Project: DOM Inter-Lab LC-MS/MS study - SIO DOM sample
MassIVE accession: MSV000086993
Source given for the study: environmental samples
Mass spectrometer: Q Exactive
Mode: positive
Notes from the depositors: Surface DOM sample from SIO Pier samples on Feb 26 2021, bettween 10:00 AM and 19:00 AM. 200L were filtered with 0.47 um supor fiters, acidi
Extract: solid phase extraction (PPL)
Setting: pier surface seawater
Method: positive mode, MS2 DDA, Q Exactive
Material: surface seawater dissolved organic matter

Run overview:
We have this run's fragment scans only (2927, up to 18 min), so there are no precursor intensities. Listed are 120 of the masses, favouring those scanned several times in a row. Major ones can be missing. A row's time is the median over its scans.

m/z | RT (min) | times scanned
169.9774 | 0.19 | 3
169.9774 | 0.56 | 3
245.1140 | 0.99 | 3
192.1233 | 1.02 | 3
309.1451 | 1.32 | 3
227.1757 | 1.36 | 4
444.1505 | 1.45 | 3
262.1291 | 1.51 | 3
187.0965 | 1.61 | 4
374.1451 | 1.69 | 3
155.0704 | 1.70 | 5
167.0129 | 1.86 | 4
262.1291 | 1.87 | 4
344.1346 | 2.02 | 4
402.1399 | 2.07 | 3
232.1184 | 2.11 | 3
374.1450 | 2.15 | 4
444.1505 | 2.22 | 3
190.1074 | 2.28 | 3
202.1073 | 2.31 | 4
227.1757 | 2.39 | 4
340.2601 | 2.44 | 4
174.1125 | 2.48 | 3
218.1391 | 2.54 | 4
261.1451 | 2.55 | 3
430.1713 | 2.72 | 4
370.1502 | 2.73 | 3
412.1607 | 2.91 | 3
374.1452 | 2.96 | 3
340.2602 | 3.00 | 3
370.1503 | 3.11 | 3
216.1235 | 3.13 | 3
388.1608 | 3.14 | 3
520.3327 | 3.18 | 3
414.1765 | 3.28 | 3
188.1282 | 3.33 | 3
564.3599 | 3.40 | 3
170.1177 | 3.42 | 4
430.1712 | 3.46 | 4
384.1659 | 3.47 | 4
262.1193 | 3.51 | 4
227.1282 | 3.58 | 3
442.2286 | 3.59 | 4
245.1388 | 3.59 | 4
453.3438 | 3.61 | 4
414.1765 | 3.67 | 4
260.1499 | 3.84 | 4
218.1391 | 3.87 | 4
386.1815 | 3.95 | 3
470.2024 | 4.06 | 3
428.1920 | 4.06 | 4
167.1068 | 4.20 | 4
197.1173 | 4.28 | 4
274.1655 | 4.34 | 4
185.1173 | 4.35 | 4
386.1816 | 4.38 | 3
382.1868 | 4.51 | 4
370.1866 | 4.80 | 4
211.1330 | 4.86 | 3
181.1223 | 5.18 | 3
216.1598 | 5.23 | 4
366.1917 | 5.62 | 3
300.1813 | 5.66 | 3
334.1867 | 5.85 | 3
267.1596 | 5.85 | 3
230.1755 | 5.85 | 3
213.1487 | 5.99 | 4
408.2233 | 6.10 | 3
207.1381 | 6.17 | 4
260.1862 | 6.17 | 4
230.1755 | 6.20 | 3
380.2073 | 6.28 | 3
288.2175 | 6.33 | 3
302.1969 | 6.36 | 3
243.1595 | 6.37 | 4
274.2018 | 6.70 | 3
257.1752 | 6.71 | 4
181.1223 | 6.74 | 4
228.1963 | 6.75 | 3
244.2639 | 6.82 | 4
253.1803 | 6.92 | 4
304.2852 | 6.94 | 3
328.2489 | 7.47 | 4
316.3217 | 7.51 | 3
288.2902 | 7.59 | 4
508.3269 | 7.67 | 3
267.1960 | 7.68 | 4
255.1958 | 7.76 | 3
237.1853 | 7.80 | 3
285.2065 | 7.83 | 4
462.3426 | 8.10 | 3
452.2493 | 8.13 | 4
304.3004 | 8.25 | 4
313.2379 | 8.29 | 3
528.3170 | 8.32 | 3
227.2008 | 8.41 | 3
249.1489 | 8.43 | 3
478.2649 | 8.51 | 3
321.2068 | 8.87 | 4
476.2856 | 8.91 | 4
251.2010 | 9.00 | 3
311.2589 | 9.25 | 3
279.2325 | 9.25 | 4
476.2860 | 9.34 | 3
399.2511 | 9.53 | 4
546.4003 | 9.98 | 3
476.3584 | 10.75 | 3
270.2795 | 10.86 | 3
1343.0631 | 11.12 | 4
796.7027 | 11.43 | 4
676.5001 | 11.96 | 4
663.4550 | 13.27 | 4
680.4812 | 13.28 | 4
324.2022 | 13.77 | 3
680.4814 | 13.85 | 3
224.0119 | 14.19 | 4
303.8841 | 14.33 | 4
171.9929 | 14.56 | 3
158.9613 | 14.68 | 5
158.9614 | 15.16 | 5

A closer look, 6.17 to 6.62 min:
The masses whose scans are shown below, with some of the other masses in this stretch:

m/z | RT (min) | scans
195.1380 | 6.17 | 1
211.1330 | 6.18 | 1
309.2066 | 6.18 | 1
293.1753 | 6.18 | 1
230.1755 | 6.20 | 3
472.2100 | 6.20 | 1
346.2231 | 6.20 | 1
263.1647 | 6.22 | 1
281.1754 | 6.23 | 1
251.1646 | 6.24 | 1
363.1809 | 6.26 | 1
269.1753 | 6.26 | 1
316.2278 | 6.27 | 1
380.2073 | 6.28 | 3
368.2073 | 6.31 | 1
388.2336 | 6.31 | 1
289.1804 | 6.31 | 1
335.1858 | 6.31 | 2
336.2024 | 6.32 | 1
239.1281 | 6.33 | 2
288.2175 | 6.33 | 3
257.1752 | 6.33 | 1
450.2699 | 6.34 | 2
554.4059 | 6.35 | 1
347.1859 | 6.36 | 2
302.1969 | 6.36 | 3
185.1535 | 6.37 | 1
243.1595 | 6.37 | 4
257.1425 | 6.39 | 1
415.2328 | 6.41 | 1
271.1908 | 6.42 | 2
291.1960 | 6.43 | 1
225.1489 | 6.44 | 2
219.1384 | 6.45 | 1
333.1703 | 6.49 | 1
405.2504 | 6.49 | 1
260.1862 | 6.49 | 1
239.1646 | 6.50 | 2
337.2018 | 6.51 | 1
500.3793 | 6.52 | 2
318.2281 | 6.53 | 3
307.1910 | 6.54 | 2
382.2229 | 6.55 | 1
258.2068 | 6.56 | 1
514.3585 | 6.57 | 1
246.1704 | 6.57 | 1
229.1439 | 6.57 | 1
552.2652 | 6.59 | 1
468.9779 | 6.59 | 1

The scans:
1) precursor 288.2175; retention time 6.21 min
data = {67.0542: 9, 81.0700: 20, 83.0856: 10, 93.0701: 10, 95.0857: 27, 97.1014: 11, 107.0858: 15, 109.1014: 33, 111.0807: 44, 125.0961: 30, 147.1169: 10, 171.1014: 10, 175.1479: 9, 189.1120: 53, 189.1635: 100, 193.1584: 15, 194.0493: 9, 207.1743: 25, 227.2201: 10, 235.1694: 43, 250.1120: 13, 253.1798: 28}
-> Composition C15H30NO4+; not identified further.
Fragment ions:
m/z 253.1798 C15H25O3+ loss of H2O + NH3
m/z 235.1694 C15H23O2+ loss of 2 H2O + NH3
m/z 207.1743 C14H23O+
m/z 193.1584 C13H21O+
m/z 189.1635 C14H21+
m/z 189.1120 C9H17O4+ loss of C6H13N
m/z 175.1479 C13H19+
m/z 171.1014 C9H15O3+ loss of C6H15NO
m/z 147.1169 C11H15+
m/z 125.0961 C8H13O+ loss of C7H17NO3
m/z 111.0807 C7H11O+ loss of C8H19NO3
m/z 109.1014 C8H13+ loss of C7H17NO4
m/z 107.0858 C8H11+
m/z 97.1014 C7H13+ loss of C8H17NO4
m/z 95.0857 C7H11+ loss of C8H19NO4
m/z 93.0701 C7H9+
m/z 83.0856 C6H11+
m/z 81.0700 C6H9+
m/z 67.0542 C5H7+

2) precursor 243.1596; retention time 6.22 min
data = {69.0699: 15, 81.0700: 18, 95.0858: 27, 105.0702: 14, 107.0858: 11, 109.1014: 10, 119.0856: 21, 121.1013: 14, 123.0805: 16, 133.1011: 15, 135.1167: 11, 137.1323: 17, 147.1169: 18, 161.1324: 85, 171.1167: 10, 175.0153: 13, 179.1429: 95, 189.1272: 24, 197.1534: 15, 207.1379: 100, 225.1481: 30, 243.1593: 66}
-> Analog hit: Dodecanedioic acid | O=C(O)CCCCCCCCCCC(=O)O | [M+H]+ | delta +12.0000 | +C. That gives C13H22O4 ([M+H]+). Treat the relationship as a lead only.
Fragment ions:
m/z 243.1593 C13H23O4+ precursor
m/z 225.1481 C13H21O3+ loss of H2O
m/z 207.1379 C13H19O2+ loss of 2 H2O
m/z 197.1534 C12H21O2+ loss of CH2O2
m/z 189.1272 C13H17O+ loss of 3 H2O
m/z 179.1429 C12H19O+ loss of CH2O2 + H2O
m/z 171.1167 C13H15+
m/z 161.1324 C12H17+
m/z 147.1169 C11H15+
m/z 137.1323 C10H17+ loss of C3H6O4
m/z 135.1167 C10H15+ loss of C3H8O4
m/z 133.1011 C10H13+
m/z 119.0856 C9H11+
m/z 109.1014 C8H13+ loss of C5H10O4
m/z 107.0858 C8H11+ loss of C5H12O4
m/z 105.0702 C8H9+
m/z 95.0858 C7H11+ loss of C6H12O4
m/z 81.0700 C6H9+ loss of C7H14O4
m/z 69.0699 C5H9+ loss of C8H14O4

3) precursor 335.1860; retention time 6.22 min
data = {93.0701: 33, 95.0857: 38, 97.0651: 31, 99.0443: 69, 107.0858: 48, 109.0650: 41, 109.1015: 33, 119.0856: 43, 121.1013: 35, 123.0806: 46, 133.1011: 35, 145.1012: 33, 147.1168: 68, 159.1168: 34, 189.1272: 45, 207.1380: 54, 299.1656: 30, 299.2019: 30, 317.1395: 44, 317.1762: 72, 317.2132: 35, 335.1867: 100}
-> Composition C19H27O5+; not identified further.
Fragment ions:
m/z 335.1867 C19H27O5+ precursor
m/z 317.1762 C19H25O4+ loss of H2O
m/z 299.1656 C19H23O3+ loss of 2 H2O
m/z 207.1380 C13H19O2+ loss of C6H8O3
m/z 189.1272 C13H17O+ loss of C6H10O4
m/z 159.1168 C12H15+ loss of C7H12O5
m/z 147.1168 C11H15+ loss of C8H12O5
m/z 145.1012 C11H13+ loss of C8H14O5
m/z 133.1011 C10H13+
m/z 119.0856 C9H11+
m/z 109.1015 C8H13+
m/z 109.0650 C7H9O+
m/z 107.0858 C8H11+
m/z 99.0443 C5H7O2+
m/z 97.0651 C6H9O+
m/z 95.0857 C7H11+
m/z 93.0701 C7H9+

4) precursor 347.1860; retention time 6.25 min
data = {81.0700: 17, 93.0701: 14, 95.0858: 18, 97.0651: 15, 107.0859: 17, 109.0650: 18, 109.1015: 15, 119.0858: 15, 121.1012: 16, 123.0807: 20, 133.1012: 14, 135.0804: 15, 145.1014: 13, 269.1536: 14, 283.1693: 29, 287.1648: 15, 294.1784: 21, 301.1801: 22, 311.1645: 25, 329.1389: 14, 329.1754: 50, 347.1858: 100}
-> Composition C20H27O5+; not identified further.
Fragment ions:
m/z 347.1858 C20H27O5+ precursor
m/z 329.1754 C20H25O4+ loss of H2O
m/z 311.1645 C20H23O3+ loss of 2 H2O
m/z 301.1801 C19H25O3+ loss of CH2O2
m/z 287.1648 C18H23O3+ loss of C2H4O2
m/z 283.1693 C19H23O2+ loss of CH2O2 + H2O
m/z 269.1536 C18H21O2+ loss of C2H6O3
m/z 145.1014 C11H13+
m/z 135.0804 C9H11O+
m/z 133.1012 C10H13+
m/z 119.0858 C9H11+
m/z 109.1015 C8H13+
m/z 109.0650 C7H9O+
m/z 107.0859 C8H11+
m/z 97.0651 C6H9O+
m/z 95.0858 C7H11+
m/z 93.0701 C7H9+
m/z 81.0700 C6H9+

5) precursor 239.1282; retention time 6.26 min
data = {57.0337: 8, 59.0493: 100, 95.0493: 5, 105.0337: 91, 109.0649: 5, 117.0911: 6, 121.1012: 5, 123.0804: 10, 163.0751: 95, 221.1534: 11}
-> C13H19O4+; most likely C13H18O4 as [M+H]+. No structure assigned. Class: Benzene and substituted derivatives.
Fragment ions:
m/z 163.0751 C10H11O2+ loss of C3H8O2
m/z 117.0911 C6H13O2+ loss of C7H6O2
m/z 109.0649 C7H9O+ loss of C6H10O3
m/z 105.0337 C7H5O+ loss of C6H14O3
m/z 95.0493 C6H7O+ loss of C7H12O3
m/z 59.0493 C3H7O+ loss of C10H12O3
m/z 57.0337 C3H5O+ loss of C10H14O3

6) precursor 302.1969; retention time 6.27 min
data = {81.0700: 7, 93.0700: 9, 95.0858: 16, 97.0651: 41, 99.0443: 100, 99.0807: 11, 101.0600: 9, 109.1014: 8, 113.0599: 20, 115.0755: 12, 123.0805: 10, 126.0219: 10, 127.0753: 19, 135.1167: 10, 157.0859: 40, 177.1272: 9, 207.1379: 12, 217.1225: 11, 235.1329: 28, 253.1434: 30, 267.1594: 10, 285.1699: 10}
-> Composition C15H28NO5+; not identified further.
Fragment ions:
m/z 285.1699 C15H25O5+ loss of NH3
m/z 267.1594 C15H23O4+ loss of H2O + NH3
m/z 253.1434 C14H21O4+
m/z 235.1329 C14H19O3+
m/z 217.1225 C14H17O2+
m/z 207.1379 C13H19O2+
m/z 177.1272 C12H17O+
m/z 157.0859 C8H13O3+ loss of C7H15NO2
m/z 135.1167 C10H15+ loss of C5H13NO5
m/z 127.0753 C7H11O2+ loss of C8H17NO3
m/z 115.0755 C6H11O2+ loss of C9H17NO3
m/z 113.0599 C6H9O2+ loss of C9H19NO3
m/z 109.1014 C8H13+ loss of C7H15NO5
m/z 101.0600 C5H9O2+
m/z 99.0807 C6H11O+
m/z 99.0443 C5H7O2+
m/z 97.0651 C6H9O+
m/z 95.0858 C7H11+
m/z 93.0700 C7H9+
m/z 81.0700 C6H9+

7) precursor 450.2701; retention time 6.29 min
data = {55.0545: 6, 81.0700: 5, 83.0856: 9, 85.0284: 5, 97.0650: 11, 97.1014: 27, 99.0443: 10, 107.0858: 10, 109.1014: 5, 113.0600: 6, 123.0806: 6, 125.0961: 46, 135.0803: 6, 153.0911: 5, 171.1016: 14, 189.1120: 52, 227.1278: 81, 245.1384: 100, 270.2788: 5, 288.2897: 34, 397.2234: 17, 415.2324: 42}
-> Composition C21H40NO9+; not identified further. Class: Glycerolipids.
Fragment ions:
m/z 415.2324 C21H35O8+ loss of H2O + NH3
m/z 397.2234 C21H33O7+ loss of 2 H2O + NH3
m/z 288.2897 C17H38NO2+ loss of C4H2O7
m/z 270.2788 C17H36NO+ loss of C4H4O8
m/z 245.1384 C12H21O5+
m/z 227.1278 C12H19O4+
m/z 189.1120 C9H17O4+
m/z 171.1016 C9H15O3+
m/z 153.0911 C9H13O2+
m/z 135.0803 C9H11O+
m/z 125.0961 C8H13O+
m/z 113.0600 C6H9O2+
m/z 109.1014 C8H13+
m/z 107.0858 C8H11+
m/z 99.0443 C5H7O2+
m/z 97.1014 C7H13+
m/z 97.0650 C6H9O+
m/z 85.0284 C4H5O2+
m/z 83.0856 C6H11+
m/z 81.0700 C6H9+
m/z 55.0545 C4H7+

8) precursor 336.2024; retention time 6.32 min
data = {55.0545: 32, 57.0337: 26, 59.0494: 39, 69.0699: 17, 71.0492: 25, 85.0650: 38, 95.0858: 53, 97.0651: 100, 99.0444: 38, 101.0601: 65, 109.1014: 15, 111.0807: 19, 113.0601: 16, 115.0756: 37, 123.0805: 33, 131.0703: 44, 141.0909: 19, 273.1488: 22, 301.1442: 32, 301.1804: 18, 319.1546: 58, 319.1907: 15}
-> C15H30NO7+; most likely C15H26O7 as [M+NH4]+. No structure assigned.
Fragment ions:
m/z 141.0909 C8H13O2+ loss of C7H17NO5
m/z 131.0703 C6H11O3+
m/z 115.0756 C6H11O2+
m/z 113.0601 C6H9O2+
m/z 111.0807 C7H11O+
m/z 109.1014 C8H13+
m/z 101.0601 C5H9O2+
m/z 99.0444 C5H7O2+
m/z 97.0651 C6H9O+
m/z 95.0858 C7H11+
m/z 85.0650 C5H9O+
m/z 71.0492 C4H7O+
m/z 69.0699 C5H9+
m/z 59.0494 C3H7O+
m/z 57.0337 C3H5O+
m/z 55.0545 C4H7+

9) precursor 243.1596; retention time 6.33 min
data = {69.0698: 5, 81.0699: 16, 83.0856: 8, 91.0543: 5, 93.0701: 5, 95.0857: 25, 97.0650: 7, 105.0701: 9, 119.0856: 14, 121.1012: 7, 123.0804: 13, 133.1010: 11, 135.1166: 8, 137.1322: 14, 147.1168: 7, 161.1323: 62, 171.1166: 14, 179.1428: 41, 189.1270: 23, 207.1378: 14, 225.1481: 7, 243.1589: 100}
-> Composition C13H23O4+; not identified further. Class: Fatty Acyls.
Fragment ions:
m/z 243.1589 C13H23O4+ precursor
m/z 225.1481 C13H21O3+ loss of H2O
m/z 207.1378 C13H19O2+ loss of 2 H2O
m/z 189.1270 C13H17O+ loss of 3 H2O
m/z 179.1428 C12H19O+ loss of CH2O2 + H2O
m/z 171.1166 C13H15+
m/z 161.1323 C12H17+
m/z 147.1168 C11H15+
m/z 137.1322 C10H17+ loss of C3H6O4
m/z 135.1166 C10H15+ loss of C3H8O4
m/z 133.1010 C10H13+
m/z 119.0856 C9H11+
m/z 105.0701 C8H9+
m/z 97.0650 C6H9O+ loss of C7H14O3
m/z 95.0857 C7H11+ loss of C6H12O4
m/z 93.0701 C7H9+ loss of C6H14O4
m/z 91.0543 C7H7+
m/z 83.0856 C6H11+ loss of C7H12O4
m/z 81.0699 C6H9+ loss of C7H14O4
m/z 69.0698 C5H9+ loss of C8H14O4

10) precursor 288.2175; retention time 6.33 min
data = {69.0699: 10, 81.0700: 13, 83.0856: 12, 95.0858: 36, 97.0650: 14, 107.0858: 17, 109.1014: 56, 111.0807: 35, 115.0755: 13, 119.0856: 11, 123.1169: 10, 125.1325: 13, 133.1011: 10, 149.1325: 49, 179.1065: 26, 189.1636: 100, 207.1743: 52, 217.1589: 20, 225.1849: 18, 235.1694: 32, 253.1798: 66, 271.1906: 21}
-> Composition C15H30NO4+; not identified further.
Fragment ions:
m/z 271.1906 C15H27O4+ loss of NH3
m/z 253.1798 C15H25O3+ loss of H2O + NH3
m/z 235.1694 C15H23O2+ loss of 2 H2O + NH3
m/z 225.1849 C14H25O2+ loss of CH5NO2
m/z 217.1589 C15H21O+
m/z 207.1743 C14H23O+
m/z 189.1636 C14H21+
m/z 149.1325 C11H17+
m/z 133.1011 C10H13+
m/z 125.1325 C9H17+ loss of C6H13NO4
m/z 123.1169 C9H15+ loss of C6H15NO4
m/z 119.0856 C9H11+
m/z 115.0755 C6H11O2+ loss of C9H19NO2
m/z 111.0807 C7H11O+ loss of C8H19NO3
m/z 109.1014 C8H13+ loss of C7H17NO4
m/z 107.0858 C8H11+
m/z 97.0650 C6H9O+ loss of C9H21NO3
m/z 95.0858 C7H11+ loss of C8H19NO4
m/z 83.0856 C6H11+
m/z 81.0700 C6H9+
m/z 69.0699 C5H9+

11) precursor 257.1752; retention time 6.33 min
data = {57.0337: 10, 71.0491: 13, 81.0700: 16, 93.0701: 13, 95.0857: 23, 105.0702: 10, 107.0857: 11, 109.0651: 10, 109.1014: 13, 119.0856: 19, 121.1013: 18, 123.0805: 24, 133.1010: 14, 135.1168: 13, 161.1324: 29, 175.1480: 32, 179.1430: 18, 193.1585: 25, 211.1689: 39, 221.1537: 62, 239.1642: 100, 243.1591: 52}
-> Composition C14H25O4+; not identified further.
Fragment ions:
m/z 243.1591 C13H23O4+ loss of CH2
m/z 239.1642 C14H23O3+ loss of H2O
m/z 221.1537 C14H21O2+ loss of 2 H2O
m/z 211.1689 C13H23O2+ loss of CH2O2
m/z 193.1585 C13H21O+ loss of CH2O2 + H2O
m/z 179.1430 C12H19O+ loss of C2H6O3
m/z 175.1480 C13H19+
m/z 161.1324 C12H17+
m/z 135.1168 C10H15+ loss of C4H10O4
m/z 133.1010 C10H13+
m/z 119.0856 C9H11+
m/z 109.1014 C8H13+ loss of C6H12O4
m/z 109.0651 C7H9O+ loss of C7H16O3
m/z 107.0857 C8H11+ loss of C6H14O4
m/z 105.0702 C8H9+
m/z 95.0857 C7H11+ loss of C7H14O4
m/z 93.0701 C7H9+ loss of C7H16O4
m/z 81.0700 C6H9+ loss of C8H16O4
m/z 71.0491 C4H7O+ loss of C10H18O3
m/z 57.0337 C3H5O+

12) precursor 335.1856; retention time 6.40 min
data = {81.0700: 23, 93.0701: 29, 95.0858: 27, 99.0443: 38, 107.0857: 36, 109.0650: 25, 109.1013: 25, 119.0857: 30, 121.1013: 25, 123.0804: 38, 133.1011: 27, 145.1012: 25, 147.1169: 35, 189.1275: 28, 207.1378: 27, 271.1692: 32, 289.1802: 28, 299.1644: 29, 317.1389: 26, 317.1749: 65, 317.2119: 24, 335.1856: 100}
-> Tentative composition C19H27O5+. This scan alone may not settle the call.
Fragment ions:
m/z 335.1856 C19H27O5+ precursor
m/z 317.1749 C19H25O4+ loss of H2O
m/z 299.1644 C19H23O3+ loss of 2 H2O
m/z 289.1802 C18H25O3+ loss of CH2O2
m/z 271.1692 C18H23O2+ loss of CH2O2 + H2O
m/z 207.1378 C13H19O2+ loss of C6H8O3
m/z 189.1275 C13H17O+ loss of C6H10O4
m/z 147.1169 C11H15+ loss of C8H12O5
m/z 145.1012 C11H13+ loss of C8H14O5
m/z 133.1011 C10H13+
m/z 119.0857 C9H11+
m/z 109.1013 C8H13+
m/z 109.0650 C7H9O+
m/z 107.0857 C8H11+
m/z 99.0443 C5H7O2+
m/z 95.0858 C7H11+
m/z 93.0701 C7H9+
m/z 81.0700 C6H9+

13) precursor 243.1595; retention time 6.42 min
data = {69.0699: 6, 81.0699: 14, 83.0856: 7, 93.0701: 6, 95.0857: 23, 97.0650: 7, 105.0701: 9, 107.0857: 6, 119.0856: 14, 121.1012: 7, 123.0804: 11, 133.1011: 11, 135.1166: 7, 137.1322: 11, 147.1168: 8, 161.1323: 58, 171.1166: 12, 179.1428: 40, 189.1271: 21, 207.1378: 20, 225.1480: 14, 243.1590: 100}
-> C13H23O4+; most likely C13H22O4 as [M+H]+. No structure assigned. Class: Fatty Acyls.
Fragment ions:
m/z 243.1590 C13H23O4+ precursor
m/z 225.1480 C13H21O3+ loss of H2O
m/z 207.1378 C13H19O2+ loss of 2 H2O
m/z 189.1271 C13H17O+ loss of 3 H2O
m/z 179.1428 C12H19O+ loss of CH2O2 + H2O
m/z 171.1166 C13H15+
m/z 161.1323 C12H17+
m/z 147.1168 C11H15+
m/z 137.1322 C10H17+ loss of C3H6O4
m/z 135.1166 C10H15+ loss of C3H8O4
m/z 133.1011 C10H13+
m/z 119.0856 C9H11+
m/z 107.0857 C8H11+ loss of C5H12O4
m/z 105.0701 C8H9+
m/z 97.0650 C6H9O+ loss of C7H14O3
m/z 95.0857 C7H11+ loss of C6H12O4
m/z 93.0701 C7H9+ loss of C6H14O4
m/z 83.0856 C6H11+ loss of C7H12O4
m/z 81.0699 C6H9+ loss of C7H14O4
m/z 69.0699 C5H9+ loss of C8H14O4

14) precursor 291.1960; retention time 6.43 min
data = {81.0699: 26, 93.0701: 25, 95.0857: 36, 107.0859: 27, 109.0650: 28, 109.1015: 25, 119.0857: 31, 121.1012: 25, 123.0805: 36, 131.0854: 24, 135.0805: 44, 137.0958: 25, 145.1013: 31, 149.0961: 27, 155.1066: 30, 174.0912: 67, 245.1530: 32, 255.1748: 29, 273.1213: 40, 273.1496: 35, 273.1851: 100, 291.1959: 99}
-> Composition C18H27O3+; not identified further.
Fragment ions:
m/z 291.1959 C18H27O3+ precursor
m/z 273.1851 C18H25O2+ loss of H2O
m/z 255.1748 C18H23O+ loss of 2 H2O
m/z 245.1530 C16H21O2+ loss of C2H6O
m/z 155.1066 C9H15O2+ loss of C9H12O
m/z 149.0961 C10H13O+ loss of C8H14O2
m/z 145.1013 C11H13+ loss of C7H14O3
m/z 137.0958 C9H13O+ loss of C9H14O2
m/z 135.0805 C9H11O+ loss of C9H16O2
m/z 131.0854 C10H11+ loss of C8H16O3
m/z 119.0857 C9H11+ loss of C9H16O3
m/z 109.1015 C8H13+ loss of C10H14O3
m/z 109.0650 C7H9O+ loss of C11H18O2
m/z 107.0859 C8H11+ loss of C10H16O3
m/z 95.0857 C7H11+ loss of C11H16O3
m/z 93.0701 C7H9+ loss of C11H18O3
m/z 81.0699 C6H9+

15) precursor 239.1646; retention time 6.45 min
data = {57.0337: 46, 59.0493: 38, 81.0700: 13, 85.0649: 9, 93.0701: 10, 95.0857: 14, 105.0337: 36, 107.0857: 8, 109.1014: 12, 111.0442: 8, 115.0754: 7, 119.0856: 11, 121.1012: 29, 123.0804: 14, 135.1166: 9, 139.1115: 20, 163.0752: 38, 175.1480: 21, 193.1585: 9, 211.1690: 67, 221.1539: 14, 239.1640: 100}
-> Composition C14H23O3+; not identified further.
Fragment ions:
m/z 239.1640 C14H23O3+ precursor
m/z 221.1539 C14H21O2+ loss of H2O
m/z 211.1690 C13H23O2+ loss of CO
m/z 193.1585 C13H21O+ loss of CH2O2
m/z 175.1480 C13H19+ loss of CH2O2 + H2O
m/z 139.1115 C9H15O+ loss of C5H8O2
m/z 135.1166 C10H15+ loss of C4H8O3
m/z 119.0856 C9H11+ loss of C5H12O3
m/z 115.0754 C6H11O2+ loss of C8H12O
m/z 111.0442 C6H7O2+ loss of C8H16O
m/z 109.1014 C8H13+ loss of C6H10O3
m/z 107.0857 C8H11+ loss of C6H12O3
m/z 105.0337 C7H5O+
m/z 95.0857 C7H11+ loss of C7H12O3
m/z 93.0701 C7H9+ loss of C7H14O3
m/z 85.0649 C5H9O+ loss of C9H14O2
m/z 81.0700 C6H9+ loss of C8H14O3
m/z 59.0493 C3H7O+ loss of C11H16O2
m/z 57.0337 C3H5O+ loss of C11H18O2

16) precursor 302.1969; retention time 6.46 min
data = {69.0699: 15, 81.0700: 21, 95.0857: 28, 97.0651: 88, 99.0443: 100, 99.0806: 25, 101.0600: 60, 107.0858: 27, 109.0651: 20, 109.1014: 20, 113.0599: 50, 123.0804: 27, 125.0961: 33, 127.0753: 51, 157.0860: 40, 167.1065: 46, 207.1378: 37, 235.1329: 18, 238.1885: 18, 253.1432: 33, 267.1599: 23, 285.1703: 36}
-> Composition C15H28NO5+; not identified further.
Fragment ions:
m/z 285.1703 C15H25O5+ loss of NH3
m/z 267.1599 C15H23O4+ loss of H2O + NH3
m/z 253.1432 C14H21O4+
m/z 235.1329 C14H19O3+
m/z 207.1378 C13H19O2+
m/z 167.1065 C10H15O2+ loss of C5H13NO3
m/z 157.0860 C8H13O3+ loss of C7H15NO2
m/z 127.0753 C7H11O2+ loss of C8H17NO3
m/z 125.0961 C8H13O+ loss of C7H15NO4
m/z 113.0599 C6H9O2+ loss of C9H19NO3
m/z 109.1014 C8H13+ loss of C7H15NO5
m/z 109.0651 C7H9O+ loss of C8H19NO4
m/z 107.0858 C8H11+ loss of C7H17NO5
m/z 101.0600 C5H9O2+
m/z 99.0806 C6H11O+
m/z 99.0443 C5H7O2+
m/z 97.0651 C6H9O+
m/z 95.0857 C7H11+
m/z 81.0700 C6H9+
m/z 69.0699 C5H9+

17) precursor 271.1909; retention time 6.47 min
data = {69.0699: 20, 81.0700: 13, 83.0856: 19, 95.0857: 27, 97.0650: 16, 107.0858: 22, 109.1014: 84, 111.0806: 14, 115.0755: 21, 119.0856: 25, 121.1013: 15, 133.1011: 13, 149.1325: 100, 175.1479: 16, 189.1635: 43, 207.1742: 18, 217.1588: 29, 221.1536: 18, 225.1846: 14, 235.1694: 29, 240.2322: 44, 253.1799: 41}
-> C15H27O4+; most likely C15H26O4 as [M+H]+. No structure assigned.
Fragment ions:
m/z 253.1799 C15H25O3+ loss of H2O
m/z 235.1694 C15H23O2+ loss of 2 H2O
m/z 225.1846 C14H25O2+ loss of CH2O2
m/z 221.1536 C14H21O2+
m/z 217.1588 C15H21O+ loss of 3 H2O
m/z 207.1742 C14H23O+ loss of CH2O2 + H2O
m/z 189.1635 C14H21+
m/z 175.1479 C13H19+
m/z 149.1325 C11H17+ loss of C4H10O4
m/z 133.1011 C10H13+
m/z 119.0856 C9H11+
m/z 115.0755 C6H11O2+ loss of C9H16O2
m/z 111.0806 C7H11O+ loss of C8H16O3
m/z 109.1014 C8H13+ loss of C7H14O4
m/z 107.0858 C8H11+ loss of C7H16O4
m/z 97.0650 C6H9O+ loss of C9H18O3
m/z 95.0857 C7H11+ loss of C8H16O4
m/z 83.0856 C6H11+ loss of C9H16O4
m/z 81.0700 C6H9+ loss of C9H18O4
m/z 69.0699 C5H9+

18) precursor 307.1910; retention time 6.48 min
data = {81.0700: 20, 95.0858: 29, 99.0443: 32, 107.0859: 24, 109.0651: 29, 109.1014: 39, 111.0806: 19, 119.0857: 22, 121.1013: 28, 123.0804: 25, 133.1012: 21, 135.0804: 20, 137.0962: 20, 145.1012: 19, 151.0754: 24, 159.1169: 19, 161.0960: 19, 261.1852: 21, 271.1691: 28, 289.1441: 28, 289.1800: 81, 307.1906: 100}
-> Composition C18H27O4+; not identified further.
Fragment ions:
m/z 307.1906 C18H27O4+ precursor
m/z 289.1800 C18H25O3+ loss of H2O
m/z 271.1691 C18H23O2+ loss of 2 H2O
m/z 261.1852 C17H25O2+ loss of CH2O2
m/z 161.0960 C11H13O+ loss of C7H14O3
m/z 159.1169 C12H15+ loss of C6H12O4
m/z 151.0754 C9H11O2+ loss of C9H16O2
m/z 145.1012 C11H13+ loss of C7H14O4
m/z 137.0962 C9H13O+ loss of C9H14O3
m/z 135.0804 C9H11O+ loss of C9H16O3
m/z 133.1012 C10H13+ loss of C8H14O4
m/z 119.0857 C9H11+ loss of C9H16O4
m/z 111.0806 C7H11O+ loss of C11H16O3
m/z 109.1014 C8H13+ loss of C10H14O4
m/z 109.0651 C7H9O+ loss of C11H18O3
m/z 107.0859 C8H11+
m/z 99.0443 C5H7O2+
m/z 95.0858 C7H11+
m/z 81.0700 C6H9+

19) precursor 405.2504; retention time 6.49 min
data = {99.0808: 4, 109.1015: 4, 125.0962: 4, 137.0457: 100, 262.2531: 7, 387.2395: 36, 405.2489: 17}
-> C21H33N4O4+; most likely C21H32N4O4 as [M+H]+. No structure assigned.
Fragment ions:
m/z 405.2489 C21H33N4O4+ precursor
m/z 387.2395 C21H31N4O3+ loss of H2O
m/z 262.2531 C18H32N+ loss of C3HN3O4
m/z 137.0457 C5H5N4O+
m/z 125.0962 C8H13O+
m/z 109.1015 C8H13+
m/z 99.0808 C6H11O+
Candidates for C21H32N4O4 [M+H]+, with the chance of each:
O=C(O)CCCCCCCCCCCCCCC(=O)n1cnc2c(=O)[nH]cnc21 (in silico): 0.07
CCCCCCC(C(=O)CCCCCCCC(=O)O)n1cnc2c(=O)[nH]cnc21 (in silico): 0.03
something else: 0.90

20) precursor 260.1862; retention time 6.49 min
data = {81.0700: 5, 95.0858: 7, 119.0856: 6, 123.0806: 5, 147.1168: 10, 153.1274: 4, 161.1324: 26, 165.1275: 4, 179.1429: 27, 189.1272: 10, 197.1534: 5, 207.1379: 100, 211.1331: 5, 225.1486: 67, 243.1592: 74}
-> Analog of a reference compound (NC(CCCCCC(=O)O)CCCCC(=O)O); mass difference +14.0157, +CH2. Likely C13H25NO4, observed as [M+H]+. The formula is firmer than the structure.
Fragment ions:
m/z 243.1592 C13H23O4+ loss of NH3
m/z 225.1486 C13H21O3+ loss of H2O + NH3
m/z 211.1331 C12H19O3+
m/z 207.1379 C13H19O2+ loss of 2 H2O + NH3
m/z 189.1272 C13H17O+
m/z 179.1429 C12H19O+
m/z 165.1275 C11H17O+
m/z 161.1324 C12H17+
m/z 147.1168 C11H15+
m/z 119.0856 C9H11+
m/z 95.0858 C7H11+ loss of C6H15NO4
m/z 81.0700 C6H9+ loss of C7H17NO4

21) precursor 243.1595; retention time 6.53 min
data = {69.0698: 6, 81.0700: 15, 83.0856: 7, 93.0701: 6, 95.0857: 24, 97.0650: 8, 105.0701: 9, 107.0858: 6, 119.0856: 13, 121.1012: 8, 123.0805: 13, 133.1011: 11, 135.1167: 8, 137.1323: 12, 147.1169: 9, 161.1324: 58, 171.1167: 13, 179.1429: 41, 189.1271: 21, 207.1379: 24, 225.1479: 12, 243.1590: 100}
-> Composition C13H23O4+; not identified further. Class: Fatty Acyls.
Fragment ions:
m/z 243.1590 C13H23O4+ precursor
m/z 225.1479 C13H21O3+ loss of H2O
m/z 207.1379 C13H19O2+ loss of 2 H2O
m/z 189.1271 C13H17O+ loss of 3 H2O
m/z 179.1429 C12H19O+ loss of CH2O2 + H2O
m/z 171.1167 C13H15+
m/z 161.1324 C12H17+
m/z 147.1169 C11H15+
m/z 137.1323 C10H17+ loss of C3H6O4
m/z 135.1167 C10H15+ loss of C3H8O4
m/z 133.1011 C10H13+
m/z 119.0856 C9H11+
m/z 107.0858 C8H11+ loss of C5H12O4
m/z 105.0701 C8H9+
m/z 97.0650 C6H9O+ loss of C7H14O3
m/z 95.0857 C7H11+ loss of C6H12O4
m/z 93.0701 C7H9+ loss of C6H14O4
m/z 83.0856 C6H11+ loss of C7H12O4
m/z 81.0700 C6H9+ loss of C7H14O4
m/z 69.0698 C5H9+ loss of C8H14O4

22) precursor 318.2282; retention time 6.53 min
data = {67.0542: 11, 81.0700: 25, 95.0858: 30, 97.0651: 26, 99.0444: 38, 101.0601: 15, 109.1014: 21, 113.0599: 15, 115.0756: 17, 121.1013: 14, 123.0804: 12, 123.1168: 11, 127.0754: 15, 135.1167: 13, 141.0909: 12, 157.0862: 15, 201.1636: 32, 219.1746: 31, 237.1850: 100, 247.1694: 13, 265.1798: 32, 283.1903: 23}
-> C16H32NO5+; most likely C16H28O5 as [M+NH4]+. No structure assigned.
Fragment ions:
m/z 283.1903 C16H27O4+ loss of H2O + NH3
m/z 265.1798 C16H25O3+ loss of 2 H2O + NH3
m/z 247.1694 C16H23O2+
m/z 237.1850 C15H25O2+
m/z 219.1746 C15H23O+
m/z 201.1636 C15H21+
m/z 157.0862 C8H13O3+ loss of C8H19NO2
m/z 141.0909 C8H13O2+ loss of C8H19NO3
m/z 135.1167 C10H15+
m/z 127.0754 C7H11O2+ loss of C9H21NO3
m/z 123.1168 C9H15+ loss of C7H17NO5
m/z 115.0756 C6H11O2+
m/z 113.0599 C6H9O2+
m/z 109.1014 C8H13+
m/z 101.0601 C5H9O2+
m/z 99.0444 C5H7O2+
m/z 97.0651 C6H9O+
m/z 95.0858 C7H11+
m/z 81.0700 C6H9+
m/z 67.0542 C5H7+

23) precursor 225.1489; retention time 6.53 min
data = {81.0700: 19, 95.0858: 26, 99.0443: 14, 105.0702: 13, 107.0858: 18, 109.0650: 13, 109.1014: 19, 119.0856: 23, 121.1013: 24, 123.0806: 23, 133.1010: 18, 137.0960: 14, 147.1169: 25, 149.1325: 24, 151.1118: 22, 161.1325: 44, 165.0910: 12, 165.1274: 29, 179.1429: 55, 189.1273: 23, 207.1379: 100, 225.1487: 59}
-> This mass peaks at the same time as that of scan 2, and the two masses fit one molecule, C13H22O4, as [M+H]+ there and [M+H-H2O]+ here. So this ion is probably C13H21O3+.
Fragment ions:
m/z 225.1487 C13H21O3+ precursor
m/z 207.1379 C13H19O2+ loss of H2O
m/z 189.1273 C13H17O+ loss of 2 H2O
m/z 179.1429 C12H19O+ loss of CH2O2
m/z 161.1325 C12H17+ loss of CH2O2 + H2O
m/z 151.1118 C10H15O+ loss of C3H6O2
m/z 149.1325 C11H17+ loss of C2H4O3
m/z 147.1169 C11H15+ loss of C2H6O3
m/z 137.0960 C9H13O+ loss of C4H8O2
m/z 133.1010 C10H13+ loss of C3H8O3
m/z 119.0856 C9H11+ loss of C4H10O3
m/z 109.1014 C8H13+ loss of C5H8O3
m/z 109.0650 C7H9O+ loss of C6H12O2
m/z 107.0858 C8H11+ loss of C5H10O3
m/z 105.0702 C8H9+ loss of C5H12O3
m/z 95.0858 C7H11+ loss of C6H10O3
m/z 81.0700 C6H9+ loss of C7H12O3

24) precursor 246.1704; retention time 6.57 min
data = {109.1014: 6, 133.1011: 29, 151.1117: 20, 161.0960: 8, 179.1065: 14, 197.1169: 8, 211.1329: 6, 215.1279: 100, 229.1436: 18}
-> Composition C12H24NO4+; not identified further.
Fragment ions:
m/z 229.1436 C12H21O4+ loss of NH3
m/z 215.1279 C11H19O4+ loss of CH5N
m/z 211.1329 C12H19O3+ loss of H2O + NH3
m/z 197.1169 C11H17O3+
m/z 179.1065 C11H15O2+
m/z 161.0960 C11H13O+
m/z 151.1117 C10H15O+
m/z 133.1011 C10H13+
m/z 109.1014 C8H13+ loss of C4H11NO4

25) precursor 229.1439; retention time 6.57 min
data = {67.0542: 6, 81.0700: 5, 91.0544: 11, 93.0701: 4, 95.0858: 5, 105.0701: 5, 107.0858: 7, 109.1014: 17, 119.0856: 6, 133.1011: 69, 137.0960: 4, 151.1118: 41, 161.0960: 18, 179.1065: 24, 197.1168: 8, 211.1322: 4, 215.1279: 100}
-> Composition C12H21O4+; not identified further.
Fragment ions:
m/z 215.1279 C11H19O4+ loss of CH2
m/z 211.1322 C12H19O3+ loss of H2O
m/z 197.1168 C11H17O3+ loss of CH4O
m/z 179.1065 C11H15O2+
m/z 161.0960 C11H13O+
m/z 151.1118 C10H15O+ loss of C2H6O3
m/z 137.0960 C9H13O+ loss of C3H8O3
m/z 133.1011 C10H13+
m/z 119.0856 C9H11+
m/z 109.1014 C8H13+ loss of C4H8O4
m/z 107.0858 C8H11+ loss of C4H10O4
m/z 105.0701 C8H9+
m/z 95.0858 C7H11+ loss of C5H10O4
m/z 93.0701 C7H9+ loss of C5H12O4
m/z 91.0544 C7H7+
m/z 81.0700 C6H9+ loss of C6H12O4
m/z 67.0542 C5H7+ loss of C7H14O4

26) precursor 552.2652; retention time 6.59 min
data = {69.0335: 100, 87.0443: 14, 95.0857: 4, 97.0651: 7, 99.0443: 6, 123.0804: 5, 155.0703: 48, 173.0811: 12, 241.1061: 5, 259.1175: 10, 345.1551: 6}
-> Likely CC(O)CC(=O)OC(C)CC(=O)OC(C)CC(=O)OC(C)CC(=O)OC(C)CC(=O)OC(C)CC(=O)O (C24H38O13, [M+NH4]+). Class: Carboxylic acids and derivatives.
Fragment ions:
m/z 345.1551 C16H25O8+
m/z 259.1175 C12H19O6+
m/z 173.0811 C8H13O4+
m/z 155.0703 C8H11O3+
m/z 99.0443 C5H7O2+
m/z 97.0651 C6H9O+
m/z 95.0857 C7H11+
m/z 87.0443 C4H7O2+
m/z 69.0335 C4H5O+
Candidates for C24H38O13 [M+NH4]+, with the chance of each:
CC(O)CC(=O)OC(C)CC(=O)OC(C)CC(=O)OC(C)CC(=O)OC(C)CC(=O)OC(C)CC(=O)O: 0.76
something else: 0.24

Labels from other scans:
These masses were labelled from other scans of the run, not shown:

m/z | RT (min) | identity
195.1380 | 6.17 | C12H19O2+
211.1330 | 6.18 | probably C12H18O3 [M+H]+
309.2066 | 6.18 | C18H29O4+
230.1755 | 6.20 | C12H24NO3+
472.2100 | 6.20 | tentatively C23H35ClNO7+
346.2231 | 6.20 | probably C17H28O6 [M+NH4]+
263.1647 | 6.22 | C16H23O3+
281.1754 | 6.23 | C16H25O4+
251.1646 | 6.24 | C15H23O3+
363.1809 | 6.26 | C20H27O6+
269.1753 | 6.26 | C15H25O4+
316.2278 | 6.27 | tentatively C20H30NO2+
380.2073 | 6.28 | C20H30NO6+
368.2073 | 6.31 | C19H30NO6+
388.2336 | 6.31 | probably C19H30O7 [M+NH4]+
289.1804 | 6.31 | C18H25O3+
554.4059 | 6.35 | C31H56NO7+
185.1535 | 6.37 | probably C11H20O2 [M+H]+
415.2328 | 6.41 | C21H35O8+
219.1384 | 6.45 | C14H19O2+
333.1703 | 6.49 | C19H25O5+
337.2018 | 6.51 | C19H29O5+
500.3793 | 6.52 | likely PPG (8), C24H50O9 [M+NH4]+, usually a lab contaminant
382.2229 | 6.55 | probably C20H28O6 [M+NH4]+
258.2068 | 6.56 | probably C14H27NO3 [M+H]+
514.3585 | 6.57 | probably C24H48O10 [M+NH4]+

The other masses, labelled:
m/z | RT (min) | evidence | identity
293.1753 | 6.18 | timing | probably [M+H-2H2O]+ of the molecule that gives 346.2231 (C17H28O6)
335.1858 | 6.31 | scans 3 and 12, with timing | probably [M+H-2H2O]+ of the molecule that gives 388.2336 (C19H30O7)
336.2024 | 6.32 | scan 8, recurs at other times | probably C15H26O7 [M+NH4]+ (perhaps background, or a peak's tail)
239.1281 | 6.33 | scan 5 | probably C13H18O4 [M+H]+
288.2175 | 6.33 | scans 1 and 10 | C15H30NO4+
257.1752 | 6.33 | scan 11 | C14H25O4+
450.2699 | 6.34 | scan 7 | C21H40NO9+
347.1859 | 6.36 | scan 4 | C20H27O5+
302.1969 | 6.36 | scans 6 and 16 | C15H28NO5+
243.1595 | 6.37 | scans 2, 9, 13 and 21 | probably C13H22O4 [M+H]+
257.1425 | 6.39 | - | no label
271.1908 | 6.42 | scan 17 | probably C15H26O4 [M+H]+
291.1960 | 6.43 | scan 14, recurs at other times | C18H27O3+ (perhaps background, or a peak's tail)
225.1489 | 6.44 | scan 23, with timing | probably [M+H-H2O]+ of the molecule that gives 243.1595 (C13H22O4)
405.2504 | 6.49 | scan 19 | probably C21H32N4O4 [M+H]+
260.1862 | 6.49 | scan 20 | probably C13H25NO4 [M+H]+
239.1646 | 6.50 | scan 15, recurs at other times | C14H23O3+ (perhaps background, or a peak's tail)
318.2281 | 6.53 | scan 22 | probably C16H28O5 [M+NH4]+
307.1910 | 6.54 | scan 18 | C18H27O4+
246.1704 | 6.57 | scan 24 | C12H24NO4+
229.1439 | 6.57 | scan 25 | C12H21O4+
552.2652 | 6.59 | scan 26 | likely CC(O)CC(=O)OC(C)CC(=O)OC(C)CC(=O)OC(C)CC(=O)OC(C)CC(=O)OC(C)CC(=O)O, C24H38O13 [M+NH4]+, usually a lab contaminant
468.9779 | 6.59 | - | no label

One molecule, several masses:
- At 6.20 min, 2 masses probably come from one molecule, C17H28O6: 346.2231 [M+NH4]+ and 293.1753 [M+H-2H2O]+.
- At 6.31 min, 2 masses probably come from one molecule, C19H30O7: 388.2336 [M+NH4]+ and 335.1858 [M+H-2H2O]+.
- At 6.37 min, 2 masses probably come from one molecule, C13H22O4: 243.1595 [M+H]+ and 225.1489 [M+H-H2O]+.